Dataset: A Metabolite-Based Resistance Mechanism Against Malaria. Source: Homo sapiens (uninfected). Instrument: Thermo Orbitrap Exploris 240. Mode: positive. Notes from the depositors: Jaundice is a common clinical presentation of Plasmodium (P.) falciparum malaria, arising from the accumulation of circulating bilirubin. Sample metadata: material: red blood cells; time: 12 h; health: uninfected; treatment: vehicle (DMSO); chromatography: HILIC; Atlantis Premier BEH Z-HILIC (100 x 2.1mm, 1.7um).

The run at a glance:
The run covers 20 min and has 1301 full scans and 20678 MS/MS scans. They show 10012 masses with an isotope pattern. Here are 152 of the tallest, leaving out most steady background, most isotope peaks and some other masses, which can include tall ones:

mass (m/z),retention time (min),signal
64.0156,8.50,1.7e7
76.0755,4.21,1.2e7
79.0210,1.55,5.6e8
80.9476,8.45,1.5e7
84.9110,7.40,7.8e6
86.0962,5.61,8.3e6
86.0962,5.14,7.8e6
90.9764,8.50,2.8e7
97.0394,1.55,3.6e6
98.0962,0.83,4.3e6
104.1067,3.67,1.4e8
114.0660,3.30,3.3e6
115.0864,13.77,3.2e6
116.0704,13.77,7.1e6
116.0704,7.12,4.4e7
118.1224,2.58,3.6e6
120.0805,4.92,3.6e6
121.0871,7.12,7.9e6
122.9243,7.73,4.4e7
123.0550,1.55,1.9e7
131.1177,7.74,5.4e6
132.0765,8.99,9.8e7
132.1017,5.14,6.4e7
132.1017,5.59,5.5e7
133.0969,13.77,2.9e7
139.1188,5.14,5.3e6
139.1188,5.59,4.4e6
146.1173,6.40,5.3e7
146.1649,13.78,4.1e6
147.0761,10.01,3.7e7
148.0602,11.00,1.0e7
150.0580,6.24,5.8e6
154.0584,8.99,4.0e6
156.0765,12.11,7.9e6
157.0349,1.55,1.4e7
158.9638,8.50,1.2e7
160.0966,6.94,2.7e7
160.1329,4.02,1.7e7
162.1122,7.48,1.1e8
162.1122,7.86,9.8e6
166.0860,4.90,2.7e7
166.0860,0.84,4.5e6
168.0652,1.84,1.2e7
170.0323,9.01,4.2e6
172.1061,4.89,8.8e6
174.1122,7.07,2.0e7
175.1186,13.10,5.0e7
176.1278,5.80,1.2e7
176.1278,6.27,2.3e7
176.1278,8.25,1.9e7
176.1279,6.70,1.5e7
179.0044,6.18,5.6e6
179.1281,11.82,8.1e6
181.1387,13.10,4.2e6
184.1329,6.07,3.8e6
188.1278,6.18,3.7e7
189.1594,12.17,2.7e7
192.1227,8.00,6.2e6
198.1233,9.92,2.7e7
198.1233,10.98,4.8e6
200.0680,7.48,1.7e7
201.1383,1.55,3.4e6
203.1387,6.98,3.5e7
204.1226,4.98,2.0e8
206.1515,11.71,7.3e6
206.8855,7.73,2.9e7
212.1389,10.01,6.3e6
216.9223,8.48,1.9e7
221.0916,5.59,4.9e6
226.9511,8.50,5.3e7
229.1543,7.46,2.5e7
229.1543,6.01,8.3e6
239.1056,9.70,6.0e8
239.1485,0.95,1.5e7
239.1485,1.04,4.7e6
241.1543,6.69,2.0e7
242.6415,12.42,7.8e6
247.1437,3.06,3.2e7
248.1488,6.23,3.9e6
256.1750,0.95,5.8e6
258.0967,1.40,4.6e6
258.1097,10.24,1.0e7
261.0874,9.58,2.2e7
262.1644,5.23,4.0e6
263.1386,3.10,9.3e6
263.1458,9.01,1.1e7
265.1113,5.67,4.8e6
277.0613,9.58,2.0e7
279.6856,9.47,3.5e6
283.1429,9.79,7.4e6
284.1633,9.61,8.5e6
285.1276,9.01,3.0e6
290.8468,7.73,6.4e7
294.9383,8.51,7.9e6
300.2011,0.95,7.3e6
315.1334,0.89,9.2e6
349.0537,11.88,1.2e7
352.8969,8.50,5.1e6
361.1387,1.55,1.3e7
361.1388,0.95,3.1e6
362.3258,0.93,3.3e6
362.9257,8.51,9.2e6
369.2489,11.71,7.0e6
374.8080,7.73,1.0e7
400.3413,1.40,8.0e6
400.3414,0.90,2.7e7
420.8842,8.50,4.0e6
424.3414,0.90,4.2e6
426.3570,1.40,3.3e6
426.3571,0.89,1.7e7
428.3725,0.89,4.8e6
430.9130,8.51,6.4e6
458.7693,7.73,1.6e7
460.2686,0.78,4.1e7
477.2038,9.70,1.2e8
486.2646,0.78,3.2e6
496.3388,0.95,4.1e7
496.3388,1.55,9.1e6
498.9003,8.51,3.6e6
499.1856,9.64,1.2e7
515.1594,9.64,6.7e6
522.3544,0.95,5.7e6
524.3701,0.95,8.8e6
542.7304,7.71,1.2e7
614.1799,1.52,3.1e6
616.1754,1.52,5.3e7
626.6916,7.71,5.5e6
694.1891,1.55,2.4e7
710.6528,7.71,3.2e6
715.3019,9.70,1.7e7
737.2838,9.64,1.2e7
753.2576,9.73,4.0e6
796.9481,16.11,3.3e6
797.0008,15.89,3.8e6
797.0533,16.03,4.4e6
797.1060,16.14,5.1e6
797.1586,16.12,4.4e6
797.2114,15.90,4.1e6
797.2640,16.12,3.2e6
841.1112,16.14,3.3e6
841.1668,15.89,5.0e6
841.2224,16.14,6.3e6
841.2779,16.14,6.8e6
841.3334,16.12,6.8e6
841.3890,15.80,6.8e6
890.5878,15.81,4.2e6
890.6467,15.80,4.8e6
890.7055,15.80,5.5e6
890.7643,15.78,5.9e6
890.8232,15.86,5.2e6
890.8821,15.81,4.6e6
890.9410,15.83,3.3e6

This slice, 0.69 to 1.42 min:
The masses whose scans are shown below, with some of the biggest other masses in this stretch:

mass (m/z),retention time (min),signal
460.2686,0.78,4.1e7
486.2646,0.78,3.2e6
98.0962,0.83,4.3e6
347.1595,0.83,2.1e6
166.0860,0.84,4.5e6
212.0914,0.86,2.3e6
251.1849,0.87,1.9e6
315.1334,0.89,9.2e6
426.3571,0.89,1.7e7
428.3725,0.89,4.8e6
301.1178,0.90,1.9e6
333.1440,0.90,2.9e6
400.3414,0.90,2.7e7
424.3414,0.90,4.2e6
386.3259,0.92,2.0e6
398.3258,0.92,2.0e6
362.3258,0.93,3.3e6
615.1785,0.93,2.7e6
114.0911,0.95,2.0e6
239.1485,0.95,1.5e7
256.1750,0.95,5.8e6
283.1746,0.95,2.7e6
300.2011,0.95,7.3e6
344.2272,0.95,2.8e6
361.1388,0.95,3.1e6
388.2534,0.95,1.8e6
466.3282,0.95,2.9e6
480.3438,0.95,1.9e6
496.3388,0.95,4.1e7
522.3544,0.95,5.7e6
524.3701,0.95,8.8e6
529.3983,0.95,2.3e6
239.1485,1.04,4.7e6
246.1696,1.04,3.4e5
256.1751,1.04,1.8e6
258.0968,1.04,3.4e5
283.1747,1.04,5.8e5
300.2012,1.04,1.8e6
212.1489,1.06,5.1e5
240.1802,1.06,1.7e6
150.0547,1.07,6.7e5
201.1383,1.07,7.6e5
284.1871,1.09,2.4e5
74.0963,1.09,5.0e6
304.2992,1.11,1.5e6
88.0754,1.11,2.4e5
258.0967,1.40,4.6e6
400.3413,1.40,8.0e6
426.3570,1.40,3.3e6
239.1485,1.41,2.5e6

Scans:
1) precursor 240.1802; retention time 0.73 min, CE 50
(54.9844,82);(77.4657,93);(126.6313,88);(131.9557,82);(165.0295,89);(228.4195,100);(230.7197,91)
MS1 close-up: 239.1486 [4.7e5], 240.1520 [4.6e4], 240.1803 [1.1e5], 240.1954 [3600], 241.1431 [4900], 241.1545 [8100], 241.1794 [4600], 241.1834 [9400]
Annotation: Tentative composition C10H26NO5+. This ion alone may not settle the call. Some main peaks are unassigned, so the spectrum may be mixed.

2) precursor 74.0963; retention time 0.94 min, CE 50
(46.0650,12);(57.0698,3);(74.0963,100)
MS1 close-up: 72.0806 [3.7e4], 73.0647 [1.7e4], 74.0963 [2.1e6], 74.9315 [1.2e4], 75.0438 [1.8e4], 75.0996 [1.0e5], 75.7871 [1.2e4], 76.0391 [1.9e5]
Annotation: The ion is C4H12N+. May be an in-source fragment.
Peaks:
74.0963 C4H12N+ precursor
57.0698 C4H9+ loss of NH3
46.0650 C2H8N+ loss of C2H4

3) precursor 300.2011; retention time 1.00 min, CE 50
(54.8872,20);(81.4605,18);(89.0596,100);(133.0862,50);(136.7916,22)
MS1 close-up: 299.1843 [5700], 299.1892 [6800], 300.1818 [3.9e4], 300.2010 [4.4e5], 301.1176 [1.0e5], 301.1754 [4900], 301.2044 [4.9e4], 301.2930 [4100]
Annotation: Best structure, with high confidence: Hexaethylene glycol, OCCOCCOCCOCCOCCOCCO (C12H26O7, [M+NH4]+).
Peaks:
133.0862 C6H13O3+ (*CCOCCOCCO)
89.0596 C4H9O2+ (*CCOCCO)
Structure candidates for C12H26O7 [M+NH4]+, most likely first:
Hexaethylene glycol, OCCOCCOCCOCCOCCOCCO (0.92)
something else (0.08)

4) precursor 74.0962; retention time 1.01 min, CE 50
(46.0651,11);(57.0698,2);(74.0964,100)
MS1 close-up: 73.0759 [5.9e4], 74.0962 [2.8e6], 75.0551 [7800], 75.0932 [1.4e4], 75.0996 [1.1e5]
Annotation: The ion is C4H12N+. May be an in-source fragment.
Peaks:
74.0964 C4H12N+ precursor
57.0698 C4H9+ loss of NH3
46.0651 C2H8N+ loss of C2H4

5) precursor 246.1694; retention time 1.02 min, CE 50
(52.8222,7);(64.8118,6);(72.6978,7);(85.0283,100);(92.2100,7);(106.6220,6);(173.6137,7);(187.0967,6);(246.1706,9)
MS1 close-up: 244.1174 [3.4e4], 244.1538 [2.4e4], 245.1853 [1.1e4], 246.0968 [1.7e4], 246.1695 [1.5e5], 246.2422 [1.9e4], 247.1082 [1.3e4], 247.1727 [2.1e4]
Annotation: The ion is C12H24NO4+.
Peaks:
246.1706 C12H24NO4+ precursor
187.0967 C9H15O4+ loss of C3H9N
85.0283 C4H5O2+

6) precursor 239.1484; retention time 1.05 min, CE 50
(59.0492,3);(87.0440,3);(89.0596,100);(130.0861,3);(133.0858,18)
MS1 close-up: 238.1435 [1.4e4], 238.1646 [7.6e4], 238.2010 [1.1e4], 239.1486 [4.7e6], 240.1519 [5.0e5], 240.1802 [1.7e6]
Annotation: Likely pentaethylene glycol, OCCOCCOCCOCCOCCO (C10H22O6, [M+H]+).
Peaks:
133.0858 C6H13O3+ (*CCOCCOCCO)
89.0596 C4H9O2+ (*CCOCCO)
Structure candidates for C10H22O6 [M+H]+, most likely first:
pentaethylene glycol, OCCOCCOCCOCCOCCO (0.89)
something else (0.11)

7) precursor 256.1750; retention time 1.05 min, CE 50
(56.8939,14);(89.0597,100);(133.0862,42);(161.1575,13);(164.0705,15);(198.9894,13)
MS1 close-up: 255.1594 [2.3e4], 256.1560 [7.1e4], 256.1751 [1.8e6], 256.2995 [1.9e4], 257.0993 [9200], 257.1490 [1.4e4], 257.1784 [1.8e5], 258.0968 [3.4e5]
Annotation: [M+NH4]+ of C10H22O6; best candidate, uncertain: pentaethylene glycol, OCCOCCOCCOCCOCCO.
Peaks:
133.0862 C6H13O3+
89.0597 C4H9O2+
Structure candidates for C10H22O6 [M+NH4]+, most likely first:
pentaethylene glycol, OCCOCCOCCOCCOCCO (0.57)
something else (0.43)

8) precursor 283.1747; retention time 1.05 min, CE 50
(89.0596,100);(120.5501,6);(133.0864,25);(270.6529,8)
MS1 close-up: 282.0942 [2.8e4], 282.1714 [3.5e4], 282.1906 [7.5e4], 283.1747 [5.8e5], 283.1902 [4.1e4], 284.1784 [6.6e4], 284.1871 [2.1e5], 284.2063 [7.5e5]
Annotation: Comes out with scan 3, and the two masses fit one molecule, C12H26O7, as [M+NH4]+ there and [M+H]+ here. Best structure, with high confidence: Hexaethylene glycol, OCCOCCOCCOCCOCCOCCO (C12H26O7, [M+H]+).
Peaks:
133.0864 C6H13O3+ (*CCOCCOCCO)
89.0596 C4H9O2+ (*CCOCCO)
Structure candidates for C12H26O7 [M+H]+, most likely first:
Hexaethylene glycol, OCCOCCOCCOCCOCCOCCO (0.94)
something else (0.06)

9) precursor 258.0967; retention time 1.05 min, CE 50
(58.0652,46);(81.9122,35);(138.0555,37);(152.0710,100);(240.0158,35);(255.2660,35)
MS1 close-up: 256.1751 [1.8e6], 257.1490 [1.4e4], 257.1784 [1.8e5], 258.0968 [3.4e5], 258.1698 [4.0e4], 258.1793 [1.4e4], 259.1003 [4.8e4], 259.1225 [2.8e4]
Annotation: Tentative composition C11H16NO6+. A better scan would help confirm this.
Peaks:
152.0710 C8H10NO2+
138.0555 C7H8NO2+
58.0652 C3H8N+

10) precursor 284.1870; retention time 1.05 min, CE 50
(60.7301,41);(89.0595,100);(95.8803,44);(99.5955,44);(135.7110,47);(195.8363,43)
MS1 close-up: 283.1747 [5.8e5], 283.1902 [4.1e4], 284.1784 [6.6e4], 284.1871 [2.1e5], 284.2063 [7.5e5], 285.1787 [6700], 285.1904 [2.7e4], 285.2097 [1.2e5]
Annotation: Tentative composition C12H28NO6+. The selected precursor is its M+2 isotope peak. The spectrum may be mixed.

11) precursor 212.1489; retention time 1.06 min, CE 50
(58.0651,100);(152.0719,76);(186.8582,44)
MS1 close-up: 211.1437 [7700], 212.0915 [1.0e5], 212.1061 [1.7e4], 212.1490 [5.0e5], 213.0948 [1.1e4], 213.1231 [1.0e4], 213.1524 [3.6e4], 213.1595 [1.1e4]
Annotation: Tentative composition C8H22NO5+.

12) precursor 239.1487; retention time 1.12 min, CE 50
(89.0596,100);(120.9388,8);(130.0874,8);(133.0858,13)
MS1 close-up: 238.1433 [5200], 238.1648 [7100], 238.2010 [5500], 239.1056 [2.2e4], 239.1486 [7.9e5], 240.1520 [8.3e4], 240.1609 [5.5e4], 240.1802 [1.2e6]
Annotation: [M+H]+ of C10H22O6; best candidate, uncertain: pentaethylene glycol, OCCOCCOCCOCCOCCO.
Peaks:
133.0858 C6H13O3+
89.0596 C4H9O2+
Structure candidates for C10H22O6 [M+H]+, most likely first:
pentaethylene glycol, OCCOCCOCCOCCOCCO (0.59)
something else (0.41)

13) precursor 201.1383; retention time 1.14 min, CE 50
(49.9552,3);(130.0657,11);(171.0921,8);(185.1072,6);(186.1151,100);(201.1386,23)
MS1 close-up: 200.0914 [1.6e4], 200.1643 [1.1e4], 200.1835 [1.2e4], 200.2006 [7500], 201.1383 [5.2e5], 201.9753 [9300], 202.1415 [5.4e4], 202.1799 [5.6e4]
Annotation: Ion C13H17N2+, likely [M+H]+ of C13H16N2; structure open.
Peaks:
201.1386 C13H17N2+ precursor
186.1151 C12H14N2+•
185.1072 C12H13N2+ loss of CH4
171.0921 C11H11N2+ loss of C2H6
130.0657 C9H8N+ loss of C4H9N

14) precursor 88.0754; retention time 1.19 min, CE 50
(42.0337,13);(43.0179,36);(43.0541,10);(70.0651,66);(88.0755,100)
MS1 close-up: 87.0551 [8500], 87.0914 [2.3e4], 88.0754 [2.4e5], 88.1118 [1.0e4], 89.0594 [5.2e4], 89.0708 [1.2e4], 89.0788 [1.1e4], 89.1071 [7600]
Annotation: Ion C4H10NO+, likely [M+H]+ of C4H9NO; structure open.
Peaks:
88.0755 C4H10NO+ precursor
70.0651 C4H8N+ loss of H2O
43.0541 C3H7+ loss of CH3NO
43.0179 C2H3O+ loss of C2H7N
42.0337 C2H4N+ loss of C2H6O
Structure candidates for C4H9NO [M+H]+, most likely first:
3-aminobutan-2-one, CC(=O)C(C)N (0.19)
something else (0.81)

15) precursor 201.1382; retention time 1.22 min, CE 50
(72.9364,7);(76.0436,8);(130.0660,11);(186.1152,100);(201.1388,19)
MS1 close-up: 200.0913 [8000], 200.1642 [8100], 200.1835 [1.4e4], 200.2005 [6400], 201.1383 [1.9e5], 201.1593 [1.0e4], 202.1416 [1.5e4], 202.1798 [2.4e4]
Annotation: Ion C13H17N2+, likely [M+H]+ of C13H16N2; structure open.
Peaks:
201.1388 C13H17N2+ precursor
186.1152 C12H14N2+•
130.0660 C9H8N+ loss of C4H9N

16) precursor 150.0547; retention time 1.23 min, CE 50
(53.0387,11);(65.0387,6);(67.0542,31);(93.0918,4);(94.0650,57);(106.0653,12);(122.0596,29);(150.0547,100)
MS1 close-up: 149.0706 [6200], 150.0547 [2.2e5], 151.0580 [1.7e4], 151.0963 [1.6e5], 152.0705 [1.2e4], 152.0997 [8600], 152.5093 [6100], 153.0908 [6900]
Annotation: [M+H-H2O]+, C8H9NO3, Oc1c(C)ncc(CO)c1C=O, Pyridoxal [level 2].
Peaks:
150.0547 C8H8NO2+ precursor
122.0596 C7H8NO+ loss of CO
106.0653 C7H8N+ loss of CO2
94.0650 C6H8N+ loss of C2O2
67.0542 C5H7+ loss of C3HNO2
65.0387 C5H5+ loss of C3H3NO2
53.0387 C4H5+ loss of C4H3NO2

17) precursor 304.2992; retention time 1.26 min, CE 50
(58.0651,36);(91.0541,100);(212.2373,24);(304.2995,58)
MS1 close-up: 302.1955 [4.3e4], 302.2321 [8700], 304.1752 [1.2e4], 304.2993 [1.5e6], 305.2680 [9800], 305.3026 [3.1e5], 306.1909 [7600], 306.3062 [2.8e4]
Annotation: Benzododecinium, CCCCCCCCCCCC[N+](C)(C)Cc1ccccc1 or a close isomer (C21H38N, [M]+).
Peaks:
304.2995 C21H38N+ precursor
212.2373 C14H30N+ loss of C7H8
91.0541 C7H7+
58.0651 C3H8N+

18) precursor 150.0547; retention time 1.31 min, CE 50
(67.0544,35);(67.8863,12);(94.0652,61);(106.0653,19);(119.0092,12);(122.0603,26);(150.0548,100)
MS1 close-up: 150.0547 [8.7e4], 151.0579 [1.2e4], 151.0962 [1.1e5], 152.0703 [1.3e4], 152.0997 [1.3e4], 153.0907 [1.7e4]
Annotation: The ion is C8H8NO2+.
Peaks:
150.0548 C8H8NO2+ precursor
122.0603 C7H8NO+ loss of CO
106.0653 C7H8N+ loss of CO2
94.0652 C6H8N+ loss of C2O2
67.0544 C5H7+ loss of C3HNO2

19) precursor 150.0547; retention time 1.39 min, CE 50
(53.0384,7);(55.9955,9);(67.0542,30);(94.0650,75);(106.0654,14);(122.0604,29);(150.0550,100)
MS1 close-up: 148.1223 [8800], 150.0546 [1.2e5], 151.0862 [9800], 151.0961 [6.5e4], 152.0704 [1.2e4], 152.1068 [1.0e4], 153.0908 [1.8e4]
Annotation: The ion is C8H8NO2+. Likely class: Pyridines and derivatives.
Peaks:
150.0550 C8H8NO2+ precursor
122.0604 C7H8NO+ loss of CO
106.0654 C7H8N+ loss of CO2
94.0650 C6H8N+ loss of C2O2
67.0542 C5H7+ loss of C3HNO2
53.0384 C4H5+ loss of C4H3NO2

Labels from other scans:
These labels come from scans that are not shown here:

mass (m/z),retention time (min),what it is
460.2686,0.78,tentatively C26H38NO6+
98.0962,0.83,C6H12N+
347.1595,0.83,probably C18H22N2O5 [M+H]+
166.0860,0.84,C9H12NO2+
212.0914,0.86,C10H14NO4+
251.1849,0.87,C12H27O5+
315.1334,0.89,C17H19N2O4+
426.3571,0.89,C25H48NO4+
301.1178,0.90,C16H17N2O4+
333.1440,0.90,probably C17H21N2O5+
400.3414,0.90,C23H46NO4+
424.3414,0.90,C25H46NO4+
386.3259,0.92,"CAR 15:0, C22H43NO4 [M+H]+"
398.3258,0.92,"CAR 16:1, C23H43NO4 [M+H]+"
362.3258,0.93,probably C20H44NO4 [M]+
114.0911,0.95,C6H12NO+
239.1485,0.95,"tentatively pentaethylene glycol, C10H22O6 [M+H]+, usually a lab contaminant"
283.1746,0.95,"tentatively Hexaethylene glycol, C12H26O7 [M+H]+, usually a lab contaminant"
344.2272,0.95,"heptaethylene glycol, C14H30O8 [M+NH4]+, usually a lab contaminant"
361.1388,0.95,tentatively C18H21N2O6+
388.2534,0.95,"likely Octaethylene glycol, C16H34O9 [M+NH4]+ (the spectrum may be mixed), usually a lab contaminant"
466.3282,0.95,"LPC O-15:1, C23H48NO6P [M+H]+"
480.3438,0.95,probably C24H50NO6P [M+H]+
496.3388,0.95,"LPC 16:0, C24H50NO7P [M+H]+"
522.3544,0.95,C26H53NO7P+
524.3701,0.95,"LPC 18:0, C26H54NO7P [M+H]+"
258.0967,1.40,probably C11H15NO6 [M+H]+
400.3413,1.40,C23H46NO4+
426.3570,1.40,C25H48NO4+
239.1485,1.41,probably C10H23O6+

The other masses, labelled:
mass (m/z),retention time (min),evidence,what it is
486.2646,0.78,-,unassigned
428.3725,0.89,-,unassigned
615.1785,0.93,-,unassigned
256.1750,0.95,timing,"probably [M+NH4]+ of the molecule that gives 239.1485 (tentatively pentaethylene glycol), usually a lab contaminant"
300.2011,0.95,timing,"probably [M+NH4]+ of the molecule that gives 283.1746 (tentatively Hexaethylene glycol), usually a lab contaminant"
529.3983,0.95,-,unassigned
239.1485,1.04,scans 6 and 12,"likely pentaethylene glycol, C10H22O6 [M+H]+, usually a lab contaminant"
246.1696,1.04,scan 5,C12H24NO4+
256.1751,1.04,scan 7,"tentatively pentaethylene glycol, C10H22O6 [M+NH4]+, usually a lab contaminant"
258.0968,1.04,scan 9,tentatively C11H16NO6+
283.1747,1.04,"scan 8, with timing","probably [M+H]+ of the molecule that gives 300.2012 (Hexaethylene glycol), usually a lab contaminant"
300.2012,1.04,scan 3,"Hexaethylene glycol, C12H26O7 [M+NH4]+, usually a lab contaminant"
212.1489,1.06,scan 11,tentatively C8H22NO5+
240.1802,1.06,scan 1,tentatively C10H26NO5+ (the spectrum may be mixed)
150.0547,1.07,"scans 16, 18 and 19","putatively Pyridoxal, C8H9NO3 [M+H-H2O]+"
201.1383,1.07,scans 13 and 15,probably C13H16N2 [M+H]+
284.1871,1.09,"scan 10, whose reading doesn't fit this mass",unassigned
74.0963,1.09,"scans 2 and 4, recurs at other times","C4H12N+ (perhaps background, or a peak's tail)"
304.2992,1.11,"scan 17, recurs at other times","Benzododecinium or an isomer, C21H38N [M]+, usually a lab contaminant (perhaps background, or a peak's tail)"
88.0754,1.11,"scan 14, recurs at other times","probably C4H9NO [M+H]+ (perhaps background, or a peak's tail)"

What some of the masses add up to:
- At 0.95 min, 2 masses probably come from one molecule, tentatively pentaethylene glycol (C10H22O6), usually a lab contaminant: 239.1485 [M+H]+ and 256.1750 [M+NH4]+.
- At 0.95 min, 2 masses probably come from one molecule, tentatively Hexaethylene glycol (C12H26O7), usually a lab contaminant: 283.1746 [M+H]+ and 300.2011 [M+NH4]+.
- At 1.04 min, 2 masses probably come from one molecule, Hexaethylene glycol (C12H26O7), usually a lab contaminant: 300.2012 [M+NH4]+ and 283.1747 [M+H]+.